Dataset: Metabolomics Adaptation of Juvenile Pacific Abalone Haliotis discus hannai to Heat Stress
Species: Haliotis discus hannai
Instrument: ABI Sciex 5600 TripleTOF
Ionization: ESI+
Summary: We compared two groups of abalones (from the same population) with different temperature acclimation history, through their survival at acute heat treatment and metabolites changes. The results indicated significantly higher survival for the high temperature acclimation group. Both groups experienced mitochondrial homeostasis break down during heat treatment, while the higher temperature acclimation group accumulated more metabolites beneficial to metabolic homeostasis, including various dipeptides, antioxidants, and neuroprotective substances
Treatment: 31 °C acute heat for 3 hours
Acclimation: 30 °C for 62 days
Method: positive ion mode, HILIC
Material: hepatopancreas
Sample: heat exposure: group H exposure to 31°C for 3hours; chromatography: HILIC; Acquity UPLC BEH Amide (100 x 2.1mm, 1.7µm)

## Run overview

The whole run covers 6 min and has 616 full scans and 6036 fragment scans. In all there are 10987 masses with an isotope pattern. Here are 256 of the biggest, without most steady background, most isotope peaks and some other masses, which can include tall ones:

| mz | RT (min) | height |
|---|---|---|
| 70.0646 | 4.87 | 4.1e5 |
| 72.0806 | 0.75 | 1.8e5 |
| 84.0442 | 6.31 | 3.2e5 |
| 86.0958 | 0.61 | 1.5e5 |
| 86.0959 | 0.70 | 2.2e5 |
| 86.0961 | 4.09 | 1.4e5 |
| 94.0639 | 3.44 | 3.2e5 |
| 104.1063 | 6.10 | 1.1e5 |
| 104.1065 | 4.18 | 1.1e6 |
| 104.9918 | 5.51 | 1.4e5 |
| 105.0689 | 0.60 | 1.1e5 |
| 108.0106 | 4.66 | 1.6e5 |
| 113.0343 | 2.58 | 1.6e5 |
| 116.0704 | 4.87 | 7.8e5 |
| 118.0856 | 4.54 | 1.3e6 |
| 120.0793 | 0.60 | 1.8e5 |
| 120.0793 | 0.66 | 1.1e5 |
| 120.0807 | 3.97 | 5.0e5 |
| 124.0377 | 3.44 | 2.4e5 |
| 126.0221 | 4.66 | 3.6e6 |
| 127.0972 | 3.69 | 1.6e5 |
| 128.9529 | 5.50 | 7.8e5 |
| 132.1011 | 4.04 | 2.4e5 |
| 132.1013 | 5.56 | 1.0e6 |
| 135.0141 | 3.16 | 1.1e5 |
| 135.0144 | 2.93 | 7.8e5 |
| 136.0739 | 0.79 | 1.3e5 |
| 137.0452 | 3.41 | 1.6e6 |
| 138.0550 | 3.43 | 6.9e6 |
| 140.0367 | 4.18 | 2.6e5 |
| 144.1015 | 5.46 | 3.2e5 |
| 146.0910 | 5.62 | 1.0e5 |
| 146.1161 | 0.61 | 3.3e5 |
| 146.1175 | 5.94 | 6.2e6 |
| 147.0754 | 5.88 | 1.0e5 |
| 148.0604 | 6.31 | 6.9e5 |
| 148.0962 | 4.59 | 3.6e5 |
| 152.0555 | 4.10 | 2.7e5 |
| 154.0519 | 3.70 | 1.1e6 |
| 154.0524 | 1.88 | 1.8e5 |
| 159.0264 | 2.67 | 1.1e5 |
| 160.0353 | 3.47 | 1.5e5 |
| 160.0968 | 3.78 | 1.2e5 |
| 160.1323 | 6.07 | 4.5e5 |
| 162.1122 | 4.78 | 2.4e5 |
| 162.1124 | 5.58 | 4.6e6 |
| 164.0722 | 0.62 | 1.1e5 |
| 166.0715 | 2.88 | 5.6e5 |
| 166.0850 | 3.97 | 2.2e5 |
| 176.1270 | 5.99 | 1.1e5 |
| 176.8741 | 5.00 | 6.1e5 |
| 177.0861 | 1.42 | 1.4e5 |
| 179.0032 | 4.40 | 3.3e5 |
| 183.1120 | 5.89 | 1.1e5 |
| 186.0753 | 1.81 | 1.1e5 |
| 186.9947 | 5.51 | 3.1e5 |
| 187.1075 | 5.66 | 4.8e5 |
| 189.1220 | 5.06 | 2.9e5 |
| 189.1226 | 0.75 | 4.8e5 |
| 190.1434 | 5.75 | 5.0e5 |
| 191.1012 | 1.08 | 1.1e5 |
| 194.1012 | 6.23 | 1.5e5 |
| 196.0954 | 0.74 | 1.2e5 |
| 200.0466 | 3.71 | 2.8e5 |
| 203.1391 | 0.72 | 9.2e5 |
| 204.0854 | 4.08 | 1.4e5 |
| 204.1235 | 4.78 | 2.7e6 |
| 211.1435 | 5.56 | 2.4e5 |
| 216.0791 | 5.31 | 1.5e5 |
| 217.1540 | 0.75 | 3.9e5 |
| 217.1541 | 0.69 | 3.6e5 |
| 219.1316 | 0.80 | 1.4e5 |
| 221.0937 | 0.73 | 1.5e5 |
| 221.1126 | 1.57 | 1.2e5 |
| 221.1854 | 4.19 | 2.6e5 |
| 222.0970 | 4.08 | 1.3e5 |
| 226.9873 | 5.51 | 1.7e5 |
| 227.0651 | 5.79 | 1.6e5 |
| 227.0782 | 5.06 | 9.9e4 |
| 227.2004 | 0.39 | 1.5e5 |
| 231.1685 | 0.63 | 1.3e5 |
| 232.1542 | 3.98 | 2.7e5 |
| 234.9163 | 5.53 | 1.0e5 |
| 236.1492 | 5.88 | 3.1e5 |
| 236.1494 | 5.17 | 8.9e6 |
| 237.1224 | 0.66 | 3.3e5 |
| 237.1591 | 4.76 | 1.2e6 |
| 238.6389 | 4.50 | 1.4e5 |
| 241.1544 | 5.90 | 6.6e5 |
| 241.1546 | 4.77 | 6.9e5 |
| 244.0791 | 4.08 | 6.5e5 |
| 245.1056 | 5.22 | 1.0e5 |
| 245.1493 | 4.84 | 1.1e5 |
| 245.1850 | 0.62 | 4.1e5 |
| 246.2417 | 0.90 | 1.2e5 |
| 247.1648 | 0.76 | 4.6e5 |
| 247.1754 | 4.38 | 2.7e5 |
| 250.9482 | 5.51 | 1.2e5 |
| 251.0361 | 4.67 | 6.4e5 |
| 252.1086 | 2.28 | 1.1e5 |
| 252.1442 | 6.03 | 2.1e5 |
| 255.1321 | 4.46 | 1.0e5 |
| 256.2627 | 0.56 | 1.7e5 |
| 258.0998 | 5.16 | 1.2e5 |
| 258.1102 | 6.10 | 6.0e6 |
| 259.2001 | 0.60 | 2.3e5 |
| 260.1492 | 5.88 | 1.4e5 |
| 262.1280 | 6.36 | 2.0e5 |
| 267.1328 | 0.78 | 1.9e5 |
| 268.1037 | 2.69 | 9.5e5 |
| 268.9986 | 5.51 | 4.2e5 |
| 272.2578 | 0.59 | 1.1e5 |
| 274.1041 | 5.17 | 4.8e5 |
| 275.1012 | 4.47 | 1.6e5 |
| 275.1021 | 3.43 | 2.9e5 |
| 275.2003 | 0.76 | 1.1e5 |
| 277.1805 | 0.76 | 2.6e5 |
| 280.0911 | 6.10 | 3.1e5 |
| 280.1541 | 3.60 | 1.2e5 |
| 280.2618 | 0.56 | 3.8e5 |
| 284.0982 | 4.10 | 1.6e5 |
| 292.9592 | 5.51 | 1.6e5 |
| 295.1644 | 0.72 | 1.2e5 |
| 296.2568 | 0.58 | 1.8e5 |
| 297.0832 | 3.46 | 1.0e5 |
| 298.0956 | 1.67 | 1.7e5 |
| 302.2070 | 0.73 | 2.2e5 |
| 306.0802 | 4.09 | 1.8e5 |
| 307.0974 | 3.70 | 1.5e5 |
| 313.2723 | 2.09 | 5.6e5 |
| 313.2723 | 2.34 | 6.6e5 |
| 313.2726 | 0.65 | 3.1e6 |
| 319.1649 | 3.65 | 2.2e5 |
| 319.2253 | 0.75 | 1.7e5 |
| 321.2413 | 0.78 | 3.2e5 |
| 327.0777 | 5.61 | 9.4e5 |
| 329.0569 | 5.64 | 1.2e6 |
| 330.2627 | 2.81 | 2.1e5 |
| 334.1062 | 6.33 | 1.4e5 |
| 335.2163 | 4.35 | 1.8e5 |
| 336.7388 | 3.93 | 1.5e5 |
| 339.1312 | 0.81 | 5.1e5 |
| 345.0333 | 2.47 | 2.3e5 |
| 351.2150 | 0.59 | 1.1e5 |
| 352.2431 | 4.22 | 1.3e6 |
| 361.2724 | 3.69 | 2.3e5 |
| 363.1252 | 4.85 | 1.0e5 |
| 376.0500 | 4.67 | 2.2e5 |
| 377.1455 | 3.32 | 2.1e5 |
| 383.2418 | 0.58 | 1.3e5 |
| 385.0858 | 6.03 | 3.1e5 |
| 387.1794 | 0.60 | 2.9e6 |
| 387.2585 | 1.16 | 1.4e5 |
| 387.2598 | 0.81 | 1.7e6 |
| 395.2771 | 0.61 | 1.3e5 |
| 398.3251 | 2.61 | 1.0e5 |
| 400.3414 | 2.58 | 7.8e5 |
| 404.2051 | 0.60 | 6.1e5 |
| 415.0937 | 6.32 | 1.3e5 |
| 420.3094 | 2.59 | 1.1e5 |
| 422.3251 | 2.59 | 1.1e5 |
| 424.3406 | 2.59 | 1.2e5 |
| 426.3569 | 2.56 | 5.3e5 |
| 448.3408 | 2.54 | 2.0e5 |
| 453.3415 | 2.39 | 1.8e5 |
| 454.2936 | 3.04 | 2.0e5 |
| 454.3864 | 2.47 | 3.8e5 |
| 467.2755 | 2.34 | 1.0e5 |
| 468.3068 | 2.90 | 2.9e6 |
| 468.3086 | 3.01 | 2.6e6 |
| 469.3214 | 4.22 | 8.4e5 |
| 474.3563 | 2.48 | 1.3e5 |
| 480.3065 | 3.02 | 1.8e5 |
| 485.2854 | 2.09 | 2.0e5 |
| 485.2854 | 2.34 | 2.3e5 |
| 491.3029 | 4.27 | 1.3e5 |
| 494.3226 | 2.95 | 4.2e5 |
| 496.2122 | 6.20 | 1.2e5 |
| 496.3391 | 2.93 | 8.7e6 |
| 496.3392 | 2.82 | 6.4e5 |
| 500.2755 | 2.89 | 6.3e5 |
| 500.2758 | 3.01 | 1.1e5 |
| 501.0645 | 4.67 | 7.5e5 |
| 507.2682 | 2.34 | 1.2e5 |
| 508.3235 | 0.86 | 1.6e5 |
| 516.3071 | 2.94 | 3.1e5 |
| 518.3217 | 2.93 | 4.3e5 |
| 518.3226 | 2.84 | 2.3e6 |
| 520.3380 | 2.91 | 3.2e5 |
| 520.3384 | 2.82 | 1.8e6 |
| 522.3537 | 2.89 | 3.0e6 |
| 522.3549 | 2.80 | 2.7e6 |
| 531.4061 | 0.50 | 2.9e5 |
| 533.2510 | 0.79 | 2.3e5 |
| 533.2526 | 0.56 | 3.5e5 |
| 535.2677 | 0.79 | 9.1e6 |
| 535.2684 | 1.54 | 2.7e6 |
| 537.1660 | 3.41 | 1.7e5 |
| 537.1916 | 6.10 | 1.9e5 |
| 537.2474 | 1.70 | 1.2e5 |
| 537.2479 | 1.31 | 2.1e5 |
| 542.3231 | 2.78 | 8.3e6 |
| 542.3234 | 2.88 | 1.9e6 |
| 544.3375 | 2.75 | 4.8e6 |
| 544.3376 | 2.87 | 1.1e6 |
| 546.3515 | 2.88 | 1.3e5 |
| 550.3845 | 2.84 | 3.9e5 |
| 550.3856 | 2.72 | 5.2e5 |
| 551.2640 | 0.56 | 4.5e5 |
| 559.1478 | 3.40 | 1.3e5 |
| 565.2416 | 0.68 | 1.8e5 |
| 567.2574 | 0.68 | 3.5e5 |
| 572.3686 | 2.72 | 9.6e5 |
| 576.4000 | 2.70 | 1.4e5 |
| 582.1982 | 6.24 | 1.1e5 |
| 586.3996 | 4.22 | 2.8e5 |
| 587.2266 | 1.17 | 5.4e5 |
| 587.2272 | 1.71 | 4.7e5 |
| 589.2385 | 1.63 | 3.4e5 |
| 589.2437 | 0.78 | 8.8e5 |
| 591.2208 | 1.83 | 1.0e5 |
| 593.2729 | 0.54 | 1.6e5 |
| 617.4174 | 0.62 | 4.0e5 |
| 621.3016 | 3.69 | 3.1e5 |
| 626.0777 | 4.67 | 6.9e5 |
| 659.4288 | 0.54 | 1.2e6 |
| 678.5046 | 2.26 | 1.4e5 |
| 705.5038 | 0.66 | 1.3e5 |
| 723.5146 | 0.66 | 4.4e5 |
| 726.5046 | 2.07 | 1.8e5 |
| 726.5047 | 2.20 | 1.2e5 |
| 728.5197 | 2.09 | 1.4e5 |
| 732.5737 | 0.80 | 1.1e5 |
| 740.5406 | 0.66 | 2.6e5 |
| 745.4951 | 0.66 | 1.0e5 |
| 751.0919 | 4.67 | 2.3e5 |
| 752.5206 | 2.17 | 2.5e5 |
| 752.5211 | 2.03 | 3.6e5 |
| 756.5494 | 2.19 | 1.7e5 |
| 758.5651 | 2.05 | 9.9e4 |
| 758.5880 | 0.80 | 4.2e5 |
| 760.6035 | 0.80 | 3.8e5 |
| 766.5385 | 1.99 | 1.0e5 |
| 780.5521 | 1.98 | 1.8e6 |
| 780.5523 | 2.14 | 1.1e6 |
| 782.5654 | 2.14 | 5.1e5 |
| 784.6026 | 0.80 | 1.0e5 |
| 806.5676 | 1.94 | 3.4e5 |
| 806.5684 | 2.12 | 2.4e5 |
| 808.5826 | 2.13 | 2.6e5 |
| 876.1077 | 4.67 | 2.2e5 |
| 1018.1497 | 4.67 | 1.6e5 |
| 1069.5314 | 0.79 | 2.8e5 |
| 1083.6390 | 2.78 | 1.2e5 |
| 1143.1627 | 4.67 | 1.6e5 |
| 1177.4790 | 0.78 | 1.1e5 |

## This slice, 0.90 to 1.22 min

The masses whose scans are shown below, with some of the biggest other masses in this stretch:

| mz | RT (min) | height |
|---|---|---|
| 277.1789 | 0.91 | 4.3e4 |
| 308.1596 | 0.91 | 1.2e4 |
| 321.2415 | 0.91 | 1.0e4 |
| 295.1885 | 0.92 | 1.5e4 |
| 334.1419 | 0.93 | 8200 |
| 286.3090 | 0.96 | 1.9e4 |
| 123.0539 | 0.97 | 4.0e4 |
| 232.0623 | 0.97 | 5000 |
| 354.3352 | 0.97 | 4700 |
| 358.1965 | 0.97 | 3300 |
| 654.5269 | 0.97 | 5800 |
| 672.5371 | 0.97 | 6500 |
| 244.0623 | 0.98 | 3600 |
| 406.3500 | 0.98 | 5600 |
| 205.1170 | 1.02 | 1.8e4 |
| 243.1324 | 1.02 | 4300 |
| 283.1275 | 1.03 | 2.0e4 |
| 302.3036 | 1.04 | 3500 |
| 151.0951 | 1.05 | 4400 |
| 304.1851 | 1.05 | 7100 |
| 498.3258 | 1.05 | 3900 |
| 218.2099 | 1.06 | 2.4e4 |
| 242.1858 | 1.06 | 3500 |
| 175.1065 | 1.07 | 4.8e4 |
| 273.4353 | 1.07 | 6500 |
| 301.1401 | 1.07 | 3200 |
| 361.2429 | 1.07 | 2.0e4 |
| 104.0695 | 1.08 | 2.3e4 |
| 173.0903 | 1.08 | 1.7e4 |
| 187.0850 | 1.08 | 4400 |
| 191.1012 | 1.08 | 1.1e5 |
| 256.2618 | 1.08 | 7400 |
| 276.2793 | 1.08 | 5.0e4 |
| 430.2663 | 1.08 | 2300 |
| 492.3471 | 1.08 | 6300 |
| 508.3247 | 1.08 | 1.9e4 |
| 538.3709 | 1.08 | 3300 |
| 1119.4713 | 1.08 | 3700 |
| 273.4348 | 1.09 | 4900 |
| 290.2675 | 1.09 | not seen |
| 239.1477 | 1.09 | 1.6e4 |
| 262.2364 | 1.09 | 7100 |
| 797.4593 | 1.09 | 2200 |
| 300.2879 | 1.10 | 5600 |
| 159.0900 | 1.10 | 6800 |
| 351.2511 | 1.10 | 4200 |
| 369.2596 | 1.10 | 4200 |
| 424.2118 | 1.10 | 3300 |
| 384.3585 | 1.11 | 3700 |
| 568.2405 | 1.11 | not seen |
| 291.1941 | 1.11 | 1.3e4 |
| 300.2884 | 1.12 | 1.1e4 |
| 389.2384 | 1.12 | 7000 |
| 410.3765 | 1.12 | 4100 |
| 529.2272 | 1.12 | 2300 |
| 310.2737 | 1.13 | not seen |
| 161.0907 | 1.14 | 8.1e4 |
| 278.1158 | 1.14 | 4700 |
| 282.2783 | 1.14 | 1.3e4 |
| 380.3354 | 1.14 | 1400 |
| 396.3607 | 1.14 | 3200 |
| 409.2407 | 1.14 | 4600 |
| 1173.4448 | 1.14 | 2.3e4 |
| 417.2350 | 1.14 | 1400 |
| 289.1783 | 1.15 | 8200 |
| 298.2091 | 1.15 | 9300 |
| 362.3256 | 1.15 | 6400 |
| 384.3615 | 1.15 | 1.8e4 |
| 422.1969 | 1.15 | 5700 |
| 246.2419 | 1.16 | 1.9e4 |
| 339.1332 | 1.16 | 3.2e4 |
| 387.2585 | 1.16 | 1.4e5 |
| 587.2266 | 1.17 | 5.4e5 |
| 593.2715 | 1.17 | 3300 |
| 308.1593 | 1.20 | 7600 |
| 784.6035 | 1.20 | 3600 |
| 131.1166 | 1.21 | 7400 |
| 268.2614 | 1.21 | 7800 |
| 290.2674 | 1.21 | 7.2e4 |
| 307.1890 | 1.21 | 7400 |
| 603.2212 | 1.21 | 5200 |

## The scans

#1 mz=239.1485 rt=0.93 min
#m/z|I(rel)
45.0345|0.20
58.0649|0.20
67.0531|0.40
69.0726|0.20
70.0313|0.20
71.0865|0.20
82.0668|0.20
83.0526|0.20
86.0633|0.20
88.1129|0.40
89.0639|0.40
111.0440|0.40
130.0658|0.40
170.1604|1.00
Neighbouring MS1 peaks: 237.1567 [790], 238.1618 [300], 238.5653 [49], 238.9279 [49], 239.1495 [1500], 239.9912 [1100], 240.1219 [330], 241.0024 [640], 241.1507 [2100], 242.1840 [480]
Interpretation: Best ion formula, uncertain: C10H23O6+. This spectrum alone may not be enough to confirm it. Much of the strong signal is not assigned to this ion.

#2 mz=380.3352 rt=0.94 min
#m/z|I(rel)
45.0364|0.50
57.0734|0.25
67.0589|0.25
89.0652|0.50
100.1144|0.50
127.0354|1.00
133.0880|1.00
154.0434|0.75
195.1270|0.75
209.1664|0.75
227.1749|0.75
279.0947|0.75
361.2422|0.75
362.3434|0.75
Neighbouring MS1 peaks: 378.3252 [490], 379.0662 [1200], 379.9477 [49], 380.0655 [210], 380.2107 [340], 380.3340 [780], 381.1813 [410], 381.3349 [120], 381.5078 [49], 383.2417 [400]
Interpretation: Ion formula C20H46NO5+; adduct and structure open. This ion alone may not settle the call. Much of the strong signal is not assigned to this ion.

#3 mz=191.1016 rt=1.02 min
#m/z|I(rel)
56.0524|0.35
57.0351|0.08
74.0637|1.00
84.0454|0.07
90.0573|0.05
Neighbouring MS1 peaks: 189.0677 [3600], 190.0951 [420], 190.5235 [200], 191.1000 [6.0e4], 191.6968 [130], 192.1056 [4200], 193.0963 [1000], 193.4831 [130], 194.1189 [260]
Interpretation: No formula scored well. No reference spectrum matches.

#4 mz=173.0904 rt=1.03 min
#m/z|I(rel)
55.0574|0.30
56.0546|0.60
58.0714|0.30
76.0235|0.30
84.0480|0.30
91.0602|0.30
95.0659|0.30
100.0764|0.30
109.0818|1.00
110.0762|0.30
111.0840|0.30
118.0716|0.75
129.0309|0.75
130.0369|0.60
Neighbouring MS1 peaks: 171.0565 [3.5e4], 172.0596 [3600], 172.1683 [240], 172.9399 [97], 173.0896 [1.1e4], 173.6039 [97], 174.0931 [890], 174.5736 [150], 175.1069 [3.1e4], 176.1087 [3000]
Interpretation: No formula scored well. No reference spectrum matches.

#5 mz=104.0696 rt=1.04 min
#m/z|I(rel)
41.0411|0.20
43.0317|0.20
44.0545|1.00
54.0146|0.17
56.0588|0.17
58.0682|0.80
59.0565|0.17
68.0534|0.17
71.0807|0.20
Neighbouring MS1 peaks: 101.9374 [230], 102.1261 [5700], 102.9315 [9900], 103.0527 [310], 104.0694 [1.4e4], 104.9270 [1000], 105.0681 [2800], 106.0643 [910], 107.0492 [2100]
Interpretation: Best ion formula, uncertain: C4H10NO2+. Much of the strong signal is not assigned to this ion.

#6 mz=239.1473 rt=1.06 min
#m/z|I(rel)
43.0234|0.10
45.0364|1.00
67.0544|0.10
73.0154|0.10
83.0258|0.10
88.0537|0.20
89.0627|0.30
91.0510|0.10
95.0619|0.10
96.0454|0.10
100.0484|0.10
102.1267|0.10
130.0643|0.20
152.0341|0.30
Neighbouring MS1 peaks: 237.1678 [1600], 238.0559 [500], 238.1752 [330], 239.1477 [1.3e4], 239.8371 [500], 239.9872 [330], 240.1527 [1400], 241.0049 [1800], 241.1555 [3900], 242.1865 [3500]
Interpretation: No formula scored well. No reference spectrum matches.

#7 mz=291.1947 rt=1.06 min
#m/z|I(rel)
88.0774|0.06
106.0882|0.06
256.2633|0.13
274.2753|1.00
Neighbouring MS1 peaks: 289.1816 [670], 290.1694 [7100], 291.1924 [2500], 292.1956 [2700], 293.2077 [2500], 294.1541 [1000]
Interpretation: Small ions: 106.0882 C4H12NO2+, 88.0774 C4H10NO+. No formula scored well. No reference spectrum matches.

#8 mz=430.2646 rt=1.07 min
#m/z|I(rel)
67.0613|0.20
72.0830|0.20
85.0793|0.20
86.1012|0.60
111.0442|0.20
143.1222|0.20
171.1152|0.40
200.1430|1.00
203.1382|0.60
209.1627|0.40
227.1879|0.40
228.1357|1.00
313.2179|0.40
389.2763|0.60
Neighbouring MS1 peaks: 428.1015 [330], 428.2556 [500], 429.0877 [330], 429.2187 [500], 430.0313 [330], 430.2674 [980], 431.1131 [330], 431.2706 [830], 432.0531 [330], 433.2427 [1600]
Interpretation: Precursor loses C8H13NO5 to 227.1879. No formula scored well. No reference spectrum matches.

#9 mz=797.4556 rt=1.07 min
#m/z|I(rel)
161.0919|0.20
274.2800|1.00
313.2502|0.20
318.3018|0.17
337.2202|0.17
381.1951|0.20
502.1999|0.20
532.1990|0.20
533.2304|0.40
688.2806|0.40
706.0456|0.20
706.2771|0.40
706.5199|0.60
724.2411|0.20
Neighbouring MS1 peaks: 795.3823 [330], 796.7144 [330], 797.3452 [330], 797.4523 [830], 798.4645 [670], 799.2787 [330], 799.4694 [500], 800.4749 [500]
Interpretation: Small ions: 161.0919 C6H13N2O3+. No formula scored well. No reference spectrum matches.

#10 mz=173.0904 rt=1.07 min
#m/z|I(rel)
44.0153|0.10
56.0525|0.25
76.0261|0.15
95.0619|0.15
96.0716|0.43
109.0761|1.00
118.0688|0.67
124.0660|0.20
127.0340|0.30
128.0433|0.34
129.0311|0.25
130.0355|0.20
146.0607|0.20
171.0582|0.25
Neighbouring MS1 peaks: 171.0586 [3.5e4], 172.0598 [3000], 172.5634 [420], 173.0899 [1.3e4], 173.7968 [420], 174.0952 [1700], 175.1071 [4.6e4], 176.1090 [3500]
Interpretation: Precursor loses CH2O2 + H2O to 109.0761. No formula scored well. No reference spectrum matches.

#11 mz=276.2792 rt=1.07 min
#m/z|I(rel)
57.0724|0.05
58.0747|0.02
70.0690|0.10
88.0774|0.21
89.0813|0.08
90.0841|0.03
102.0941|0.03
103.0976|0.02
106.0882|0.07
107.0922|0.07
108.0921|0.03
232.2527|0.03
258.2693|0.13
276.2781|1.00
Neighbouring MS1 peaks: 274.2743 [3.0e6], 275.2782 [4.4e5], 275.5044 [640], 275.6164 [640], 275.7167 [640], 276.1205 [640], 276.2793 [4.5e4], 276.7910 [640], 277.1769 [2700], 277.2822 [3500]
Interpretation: No formula scored well. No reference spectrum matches.

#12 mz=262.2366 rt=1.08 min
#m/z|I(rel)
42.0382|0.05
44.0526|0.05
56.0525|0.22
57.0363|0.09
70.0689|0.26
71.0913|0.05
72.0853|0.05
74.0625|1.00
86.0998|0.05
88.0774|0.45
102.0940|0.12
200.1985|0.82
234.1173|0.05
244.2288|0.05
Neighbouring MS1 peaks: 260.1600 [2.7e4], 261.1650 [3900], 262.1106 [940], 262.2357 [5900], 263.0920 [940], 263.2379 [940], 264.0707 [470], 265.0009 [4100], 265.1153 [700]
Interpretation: Best ion formula, uncertain: C14H32NO3+. This spectrum alone may not be enough to confirm it. Much of the strong signal is not assigned to this ion.

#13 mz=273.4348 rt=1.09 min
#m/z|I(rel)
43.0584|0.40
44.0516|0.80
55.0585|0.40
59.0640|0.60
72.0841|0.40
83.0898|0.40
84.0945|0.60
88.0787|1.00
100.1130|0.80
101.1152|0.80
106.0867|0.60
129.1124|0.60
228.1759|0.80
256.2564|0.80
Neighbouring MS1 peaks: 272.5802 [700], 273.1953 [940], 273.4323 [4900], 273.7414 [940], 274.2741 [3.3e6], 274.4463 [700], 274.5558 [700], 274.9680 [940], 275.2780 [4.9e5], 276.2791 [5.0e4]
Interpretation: No formula scored well. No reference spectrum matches.

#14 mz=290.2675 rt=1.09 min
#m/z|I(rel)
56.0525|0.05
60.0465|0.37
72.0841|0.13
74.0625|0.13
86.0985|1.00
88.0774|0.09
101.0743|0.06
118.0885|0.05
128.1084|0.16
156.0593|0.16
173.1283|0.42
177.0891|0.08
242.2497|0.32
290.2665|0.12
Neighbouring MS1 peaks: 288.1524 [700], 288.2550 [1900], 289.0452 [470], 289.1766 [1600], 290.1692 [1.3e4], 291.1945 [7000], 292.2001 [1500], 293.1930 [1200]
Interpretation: Small ions: 88.0774 C4H10NO+, 86.0985 C5H12N+. No formula scored well. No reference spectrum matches.

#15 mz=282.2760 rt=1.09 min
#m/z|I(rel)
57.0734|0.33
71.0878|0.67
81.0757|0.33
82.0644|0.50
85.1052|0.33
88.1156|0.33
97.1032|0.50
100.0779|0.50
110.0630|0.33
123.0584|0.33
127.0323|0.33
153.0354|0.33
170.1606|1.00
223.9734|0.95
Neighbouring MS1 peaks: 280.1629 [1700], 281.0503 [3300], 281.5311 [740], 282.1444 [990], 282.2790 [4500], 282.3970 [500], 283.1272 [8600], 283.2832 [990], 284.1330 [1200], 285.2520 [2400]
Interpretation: No formula scored well. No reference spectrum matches.

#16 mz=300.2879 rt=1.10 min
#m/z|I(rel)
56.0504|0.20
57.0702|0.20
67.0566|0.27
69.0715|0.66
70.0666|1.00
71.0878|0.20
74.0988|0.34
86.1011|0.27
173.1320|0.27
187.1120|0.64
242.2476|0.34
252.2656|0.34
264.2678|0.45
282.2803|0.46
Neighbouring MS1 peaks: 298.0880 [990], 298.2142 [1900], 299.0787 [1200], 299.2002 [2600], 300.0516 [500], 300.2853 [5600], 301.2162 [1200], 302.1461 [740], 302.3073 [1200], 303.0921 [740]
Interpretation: Ion formula C18H38NO2+; adduct and structure open.

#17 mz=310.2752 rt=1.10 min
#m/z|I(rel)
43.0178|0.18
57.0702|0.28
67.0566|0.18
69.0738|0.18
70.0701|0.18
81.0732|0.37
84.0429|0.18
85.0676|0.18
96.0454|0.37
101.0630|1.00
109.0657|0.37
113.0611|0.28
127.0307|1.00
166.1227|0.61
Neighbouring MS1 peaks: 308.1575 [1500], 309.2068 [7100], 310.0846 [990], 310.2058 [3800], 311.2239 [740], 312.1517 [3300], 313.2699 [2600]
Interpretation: Small ions: 57.0702 C4H9+, 43.0178 C2H3O+. No formula scored well. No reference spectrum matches.

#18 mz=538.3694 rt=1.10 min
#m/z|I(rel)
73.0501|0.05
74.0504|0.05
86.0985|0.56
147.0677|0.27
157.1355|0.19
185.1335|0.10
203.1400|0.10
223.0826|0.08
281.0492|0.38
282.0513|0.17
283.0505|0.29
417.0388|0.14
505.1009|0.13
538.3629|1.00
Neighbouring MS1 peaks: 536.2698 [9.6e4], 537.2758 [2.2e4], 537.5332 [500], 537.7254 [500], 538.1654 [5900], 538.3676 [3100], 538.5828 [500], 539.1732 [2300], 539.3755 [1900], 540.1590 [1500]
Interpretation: Small ions: 86.0985 C5H12N+. No formula scored well. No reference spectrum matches. The spectrum may be mixed.

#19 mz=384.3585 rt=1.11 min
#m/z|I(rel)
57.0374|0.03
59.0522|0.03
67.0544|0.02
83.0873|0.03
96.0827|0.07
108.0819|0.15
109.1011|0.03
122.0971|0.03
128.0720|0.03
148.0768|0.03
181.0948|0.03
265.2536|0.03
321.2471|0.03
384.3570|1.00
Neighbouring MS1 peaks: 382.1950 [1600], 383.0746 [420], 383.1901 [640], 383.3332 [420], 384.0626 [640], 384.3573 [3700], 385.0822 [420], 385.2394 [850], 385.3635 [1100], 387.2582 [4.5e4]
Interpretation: Small ions: 108.0819 C7H10N+, 96.0827 C6H10N+, 83.0873 C6H11+. Ranked ion formulas (unconfirmed): C27H46N+, score 0.25; C22H46N3O2+, score 0.15. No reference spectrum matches.

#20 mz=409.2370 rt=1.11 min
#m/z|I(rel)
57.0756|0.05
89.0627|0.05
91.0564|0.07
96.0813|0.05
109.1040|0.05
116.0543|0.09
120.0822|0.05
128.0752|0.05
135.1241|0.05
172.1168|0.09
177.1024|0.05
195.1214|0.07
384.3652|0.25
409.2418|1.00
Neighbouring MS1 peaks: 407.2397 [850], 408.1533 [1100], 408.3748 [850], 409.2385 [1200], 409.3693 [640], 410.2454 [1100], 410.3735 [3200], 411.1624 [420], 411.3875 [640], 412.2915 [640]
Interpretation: Best ion formula, uncertain: C18H34N4NaO5+. This ion alone may not settle the call.

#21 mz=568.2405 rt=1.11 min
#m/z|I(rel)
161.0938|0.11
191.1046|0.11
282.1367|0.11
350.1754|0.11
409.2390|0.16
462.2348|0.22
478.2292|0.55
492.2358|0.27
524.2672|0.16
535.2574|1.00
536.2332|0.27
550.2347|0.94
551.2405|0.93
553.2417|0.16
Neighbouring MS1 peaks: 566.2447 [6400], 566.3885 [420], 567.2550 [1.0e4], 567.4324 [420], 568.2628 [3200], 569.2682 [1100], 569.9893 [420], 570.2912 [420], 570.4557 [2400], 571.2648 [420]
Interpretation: Precursor loses H2O to 550.2347. No formula scored well. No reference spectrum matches.

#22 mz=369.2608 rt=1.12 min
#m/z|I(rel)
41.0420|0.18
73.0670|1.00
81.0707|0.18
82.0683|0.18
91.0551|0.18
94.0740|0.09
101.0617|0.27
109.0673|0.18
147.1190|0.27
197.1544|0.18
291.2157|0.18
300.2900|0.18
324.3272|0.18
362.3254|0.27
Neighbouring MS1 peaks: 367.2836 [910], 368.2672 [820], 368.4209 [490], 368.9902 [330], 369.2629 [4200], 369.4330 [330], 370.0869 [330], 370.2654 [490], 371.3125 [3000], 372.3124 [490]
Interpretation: Precursor loses C6H6 to 291.2157. Small ions: 101.0617 C5H9O2+, 91.0551 C7H7+, 81.0707 C6H9+. No formula scored well. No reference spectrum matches.

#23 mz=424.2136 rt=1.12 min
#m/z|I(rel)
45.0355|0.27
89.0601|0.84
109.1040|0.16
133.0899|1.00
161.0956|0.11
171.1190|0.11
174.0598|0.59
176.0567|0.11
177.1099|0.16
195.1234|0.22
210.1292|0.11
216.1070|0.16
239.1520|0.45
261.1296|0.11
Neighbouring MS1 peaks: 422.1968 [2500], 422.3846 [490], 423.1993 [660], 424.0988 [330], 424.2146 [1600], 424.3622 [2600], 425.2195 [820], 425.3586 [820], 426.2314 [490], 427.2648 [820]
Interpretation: Small ions: 171.1190 C13H15+, 89.0601 C4H9O2+. No formula scored well. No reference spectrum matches. The spectrum may be mixed.

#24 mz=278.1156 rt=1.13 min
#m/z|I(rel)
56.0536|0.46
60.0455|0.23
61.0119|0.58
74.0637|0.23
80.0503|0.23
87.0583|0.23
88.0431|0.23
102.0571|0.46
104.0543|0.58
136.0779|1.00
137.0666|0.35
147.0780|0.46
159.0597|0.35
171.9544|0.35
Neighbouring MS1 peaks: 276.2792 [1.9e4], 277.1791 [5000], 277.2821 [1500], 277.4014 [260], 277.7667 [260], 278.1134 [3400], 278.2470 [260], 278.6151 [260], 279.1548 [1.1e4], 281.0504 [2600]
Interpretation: Small ions: 102.0571 C4H8NO2+, 80.0503 C5H6N+, 60.0455 C2H6NO+. Ranked ion formulas (unconfirmed): C10H20N3O4S+, score 0.10. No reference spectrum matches.

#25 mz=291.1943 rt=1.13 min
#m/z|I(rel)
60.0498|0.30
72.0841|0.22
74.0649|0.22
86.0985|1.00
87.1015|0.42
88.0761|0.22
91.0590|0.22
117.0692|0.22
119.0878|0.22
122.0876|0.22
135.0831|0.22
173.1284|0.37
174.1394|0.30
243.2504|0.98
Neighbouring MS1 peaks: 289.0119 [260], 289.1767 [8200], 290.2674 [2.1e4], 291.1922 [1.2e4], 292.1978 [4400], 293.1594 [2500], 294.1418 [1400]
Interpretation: Best ion formula, uncertain: C18H27O3+. This spectrum alone may not be enough to confirm it. Much of the strong signal is not assigned to this ion.

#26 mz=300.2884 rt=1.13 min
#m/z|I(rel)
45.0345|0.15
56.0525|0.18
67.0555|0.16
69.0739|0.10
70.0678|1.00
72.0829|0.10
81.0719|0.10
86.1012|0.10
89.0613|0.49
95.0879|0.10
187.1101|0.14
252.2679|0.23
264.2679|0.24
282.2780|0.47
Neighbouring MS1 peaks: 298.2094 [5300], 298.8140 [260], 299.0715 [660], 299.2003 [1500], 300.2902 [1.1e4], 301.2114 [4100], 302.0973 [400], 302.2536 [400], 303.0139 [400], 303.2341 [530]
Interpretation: Ion formula C18H38NO2+; adduct and structure open.

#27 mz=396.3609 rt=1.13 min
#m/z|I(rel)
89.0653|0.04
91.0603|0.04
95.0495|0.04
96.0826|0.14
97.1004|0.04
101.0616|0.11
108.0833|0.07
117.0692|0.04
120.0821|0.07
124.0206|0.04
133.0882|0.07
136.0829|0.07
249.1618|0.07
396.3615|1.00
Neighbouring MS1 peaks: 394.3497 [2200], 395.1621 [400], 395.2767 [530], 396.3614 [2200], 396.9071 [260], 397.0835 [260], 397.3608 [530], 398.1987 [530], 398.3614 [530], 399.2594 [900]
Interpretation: Small ions: 120.0821 C8H10N+, 101.0616 C5H9O2+, 97.1004 C7H13+, 96.0826 C6H10N+. No formula scored well. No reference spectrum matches.

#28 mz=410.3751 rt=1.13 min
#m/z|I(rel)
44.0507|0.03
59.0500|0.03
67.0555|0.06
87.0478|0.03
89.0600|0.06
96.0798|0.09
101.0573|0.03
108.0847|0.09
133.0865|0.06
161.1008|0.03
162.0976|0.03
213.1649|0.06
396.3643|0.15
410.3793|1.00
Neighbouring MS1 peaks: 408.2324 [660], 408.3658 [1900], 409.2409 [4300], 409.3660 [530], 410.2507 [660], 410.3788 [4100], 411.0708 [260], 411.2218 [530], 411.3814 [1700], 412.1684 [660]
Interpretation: Small ions: 89.0600 C4H9O2+, 67.0555 C5H7+, 59.0500 C3H7O+, 44.0507 C2H6N+. No formula scored well. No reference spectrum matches.

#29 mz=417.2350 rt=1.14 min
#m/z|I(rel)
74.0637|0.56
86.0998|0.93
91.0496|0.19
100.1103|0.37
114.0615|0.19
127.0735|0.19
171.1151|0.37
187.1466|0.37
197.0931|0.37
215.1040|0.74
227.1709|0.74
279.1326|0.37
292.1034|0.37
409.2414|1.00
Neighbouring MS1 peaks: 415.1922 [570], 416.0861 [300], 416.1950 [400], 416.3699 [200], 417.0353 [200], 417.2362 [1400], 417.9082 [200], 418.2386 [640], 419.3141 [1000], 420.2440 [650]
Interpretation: No formula scored well. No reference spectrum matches.

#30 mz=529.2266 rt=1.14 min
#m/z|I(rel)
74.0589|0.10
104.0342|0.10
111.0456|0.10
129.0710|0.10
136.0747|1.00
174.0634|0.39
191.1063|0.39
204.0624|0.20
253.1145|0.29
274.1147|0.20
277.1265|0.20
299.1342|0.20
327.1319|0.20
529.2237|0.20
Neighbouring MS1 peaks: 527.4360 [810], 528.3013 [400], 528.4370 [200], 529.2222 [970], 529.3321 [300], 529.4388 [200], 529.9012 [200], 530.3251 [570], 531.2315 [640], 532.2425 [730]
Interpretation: Small ions: 129.0710 C10H9+, 104.0342 C3H6NO3+. No formula scored well. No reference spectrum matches.

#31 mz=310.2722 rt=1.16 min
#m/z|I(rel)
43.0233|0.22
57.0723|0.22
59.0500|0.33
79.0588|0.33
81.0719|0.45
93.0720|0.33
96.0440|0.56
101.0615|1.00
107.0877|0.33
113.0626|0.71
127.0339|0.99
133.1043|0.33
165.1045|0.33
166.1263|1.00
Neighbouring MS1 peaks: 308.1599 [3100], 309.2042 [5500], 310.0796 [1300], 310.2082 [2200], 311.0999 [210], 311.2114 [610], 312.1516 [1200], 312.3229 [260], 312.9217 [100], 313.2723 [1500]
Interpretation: Small ions: 107.0877 C8H11+, 93.0720 C7H9+, 81.0719 C6H9+, 59.0500 C3H7O+. No formula scored well. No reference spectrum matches.

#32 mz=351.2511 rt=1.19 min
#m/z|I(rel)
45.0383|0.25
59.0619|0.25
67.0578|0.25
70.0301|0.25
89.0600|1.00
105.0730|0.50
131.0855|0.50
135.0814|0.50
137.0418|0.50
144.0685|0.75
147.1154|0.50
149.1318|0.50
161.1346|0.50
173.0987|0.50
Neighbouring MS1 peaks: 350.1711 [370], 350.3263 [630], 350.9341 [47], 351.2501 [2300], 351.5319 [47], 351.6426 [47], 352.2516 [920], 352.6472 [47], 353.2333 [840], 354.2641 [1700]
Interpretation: Best ion formula, uncertain: C21H35O4+. Much of the strong signal is not assigned to this ion.

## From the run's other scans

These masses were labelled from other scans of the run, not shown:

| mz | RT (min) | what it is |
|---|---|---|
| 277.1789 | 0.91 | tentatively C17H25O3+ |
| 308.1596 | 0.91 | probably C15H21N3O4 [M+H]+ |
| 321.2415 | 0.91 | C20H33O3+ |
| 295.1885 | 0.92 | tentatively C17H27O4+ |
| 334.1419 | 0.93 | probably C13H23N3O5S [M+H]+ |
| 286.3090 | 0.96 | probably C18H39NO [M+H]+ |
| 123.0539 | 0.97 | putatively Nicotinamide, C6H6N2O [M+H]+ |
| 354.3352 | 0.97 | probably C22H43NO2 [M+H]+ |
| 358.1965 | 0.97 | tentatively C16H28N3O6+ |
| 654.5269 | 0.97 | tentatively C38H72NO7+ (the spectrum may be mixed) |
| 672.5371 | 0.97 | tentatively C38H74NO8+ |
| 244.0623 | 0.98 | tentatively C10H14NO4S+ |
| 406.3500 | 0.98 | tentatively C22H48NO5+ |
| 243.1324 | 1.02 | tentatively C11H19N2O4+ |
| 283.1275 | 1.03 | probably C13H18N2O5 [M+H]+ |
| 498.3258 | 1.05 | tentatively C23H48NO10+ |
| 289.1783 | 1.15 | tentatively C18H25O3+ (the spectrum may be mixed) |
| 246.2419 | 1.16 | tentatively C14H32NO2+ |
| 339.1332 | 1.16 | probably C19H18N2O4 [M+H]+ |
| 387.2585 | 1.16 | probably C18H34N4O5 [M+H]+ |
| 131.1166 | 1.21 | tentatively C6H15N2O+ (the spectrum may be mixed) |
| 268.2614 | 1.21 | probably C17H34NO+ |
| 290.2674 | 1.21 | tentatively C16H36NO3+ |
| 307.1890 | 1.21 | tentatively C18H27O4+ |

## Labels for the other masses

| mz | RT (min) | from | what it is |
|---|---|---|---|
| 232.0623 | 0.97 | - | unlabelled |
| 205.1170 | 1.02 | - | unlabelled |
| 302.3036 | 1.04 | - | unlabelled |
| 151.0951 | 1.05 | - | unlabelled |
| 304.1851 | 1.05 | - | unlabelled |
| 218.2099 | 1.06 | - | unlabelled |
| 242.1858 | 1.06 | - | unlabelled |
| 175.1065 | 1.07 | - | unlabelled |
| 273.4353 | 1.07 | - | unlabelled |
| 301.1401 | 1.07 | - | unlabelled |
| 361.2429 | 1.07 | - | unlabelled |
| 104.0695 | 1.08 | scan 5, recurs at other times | tentatively C4H10NO2+ (the spectrum may be mixed) (perhaps background, or a peak's tail) |
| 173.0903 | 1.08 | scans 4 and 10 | unlabelled |
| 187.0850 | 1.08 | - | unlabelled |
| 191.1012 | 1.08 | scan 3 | unlabelled |
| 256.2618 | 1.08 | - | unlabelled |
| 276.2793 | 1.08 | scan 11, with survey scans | probably an isotope peak of 274.2742 |
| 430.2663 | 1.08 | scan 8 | unlabelled |
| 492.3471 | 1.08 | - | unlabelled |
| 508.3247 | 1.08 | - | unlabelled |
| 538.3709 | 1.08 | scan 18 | unlabelled |
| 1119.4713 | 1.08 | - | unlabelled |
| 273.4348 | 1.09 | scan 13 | unlabelled |
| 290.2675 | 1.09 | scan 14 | unlabelled |
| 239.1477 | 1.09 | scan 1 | tentatively C10H23O6+ (the spectrum may be mixed) |
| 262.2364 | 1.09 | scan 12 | tentatively C14H32NO3+ (the spectrum may be mixed) |
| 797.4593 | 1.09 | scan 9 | unlabelled |
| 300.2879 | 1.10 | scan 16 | probably C18H38NO2+ |
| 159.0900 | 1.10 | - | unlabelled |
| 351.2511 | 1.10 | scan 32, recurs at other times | tentatively C21H35O4+ (the spectrum may be mixed) (perhaps background, or a peak's tail) |
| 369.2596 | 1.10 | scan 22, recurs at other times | unlabelled (perhaps background, or a peak's tail) |
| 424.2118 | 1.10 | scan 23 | unlabelled |
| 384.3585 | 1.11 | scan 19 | unlabelled |
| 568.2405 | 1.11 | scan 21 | unlabelled |
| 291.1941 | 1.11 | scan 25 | tentatively C18H27O3+ (the spectrum may be mixed) |
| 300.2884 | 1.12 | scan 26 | probably C18H38NO2+ |
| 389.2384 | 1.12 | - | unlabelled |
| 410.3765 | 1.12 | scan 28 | unlabelled |
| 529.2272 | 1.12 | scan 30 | unlabelled |
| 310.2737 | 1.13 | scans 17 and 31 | unlabelled |
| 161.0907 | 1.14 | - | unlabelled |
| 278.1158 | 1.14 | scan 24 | unlabelled |
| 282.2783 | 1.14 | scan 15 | unlabelled |
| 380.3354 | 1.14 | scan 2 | probably C20H46NO5+ (the spectrum may be mixed) |
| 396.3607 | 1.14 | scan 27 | unlabelled |
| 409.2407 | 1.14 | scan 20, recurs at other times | tentatively C18H34N4NaO5+ (perhaps background, or a peak's tail) |
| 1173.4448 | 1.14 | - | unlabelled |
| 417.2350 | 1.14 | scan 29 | unlabelled |
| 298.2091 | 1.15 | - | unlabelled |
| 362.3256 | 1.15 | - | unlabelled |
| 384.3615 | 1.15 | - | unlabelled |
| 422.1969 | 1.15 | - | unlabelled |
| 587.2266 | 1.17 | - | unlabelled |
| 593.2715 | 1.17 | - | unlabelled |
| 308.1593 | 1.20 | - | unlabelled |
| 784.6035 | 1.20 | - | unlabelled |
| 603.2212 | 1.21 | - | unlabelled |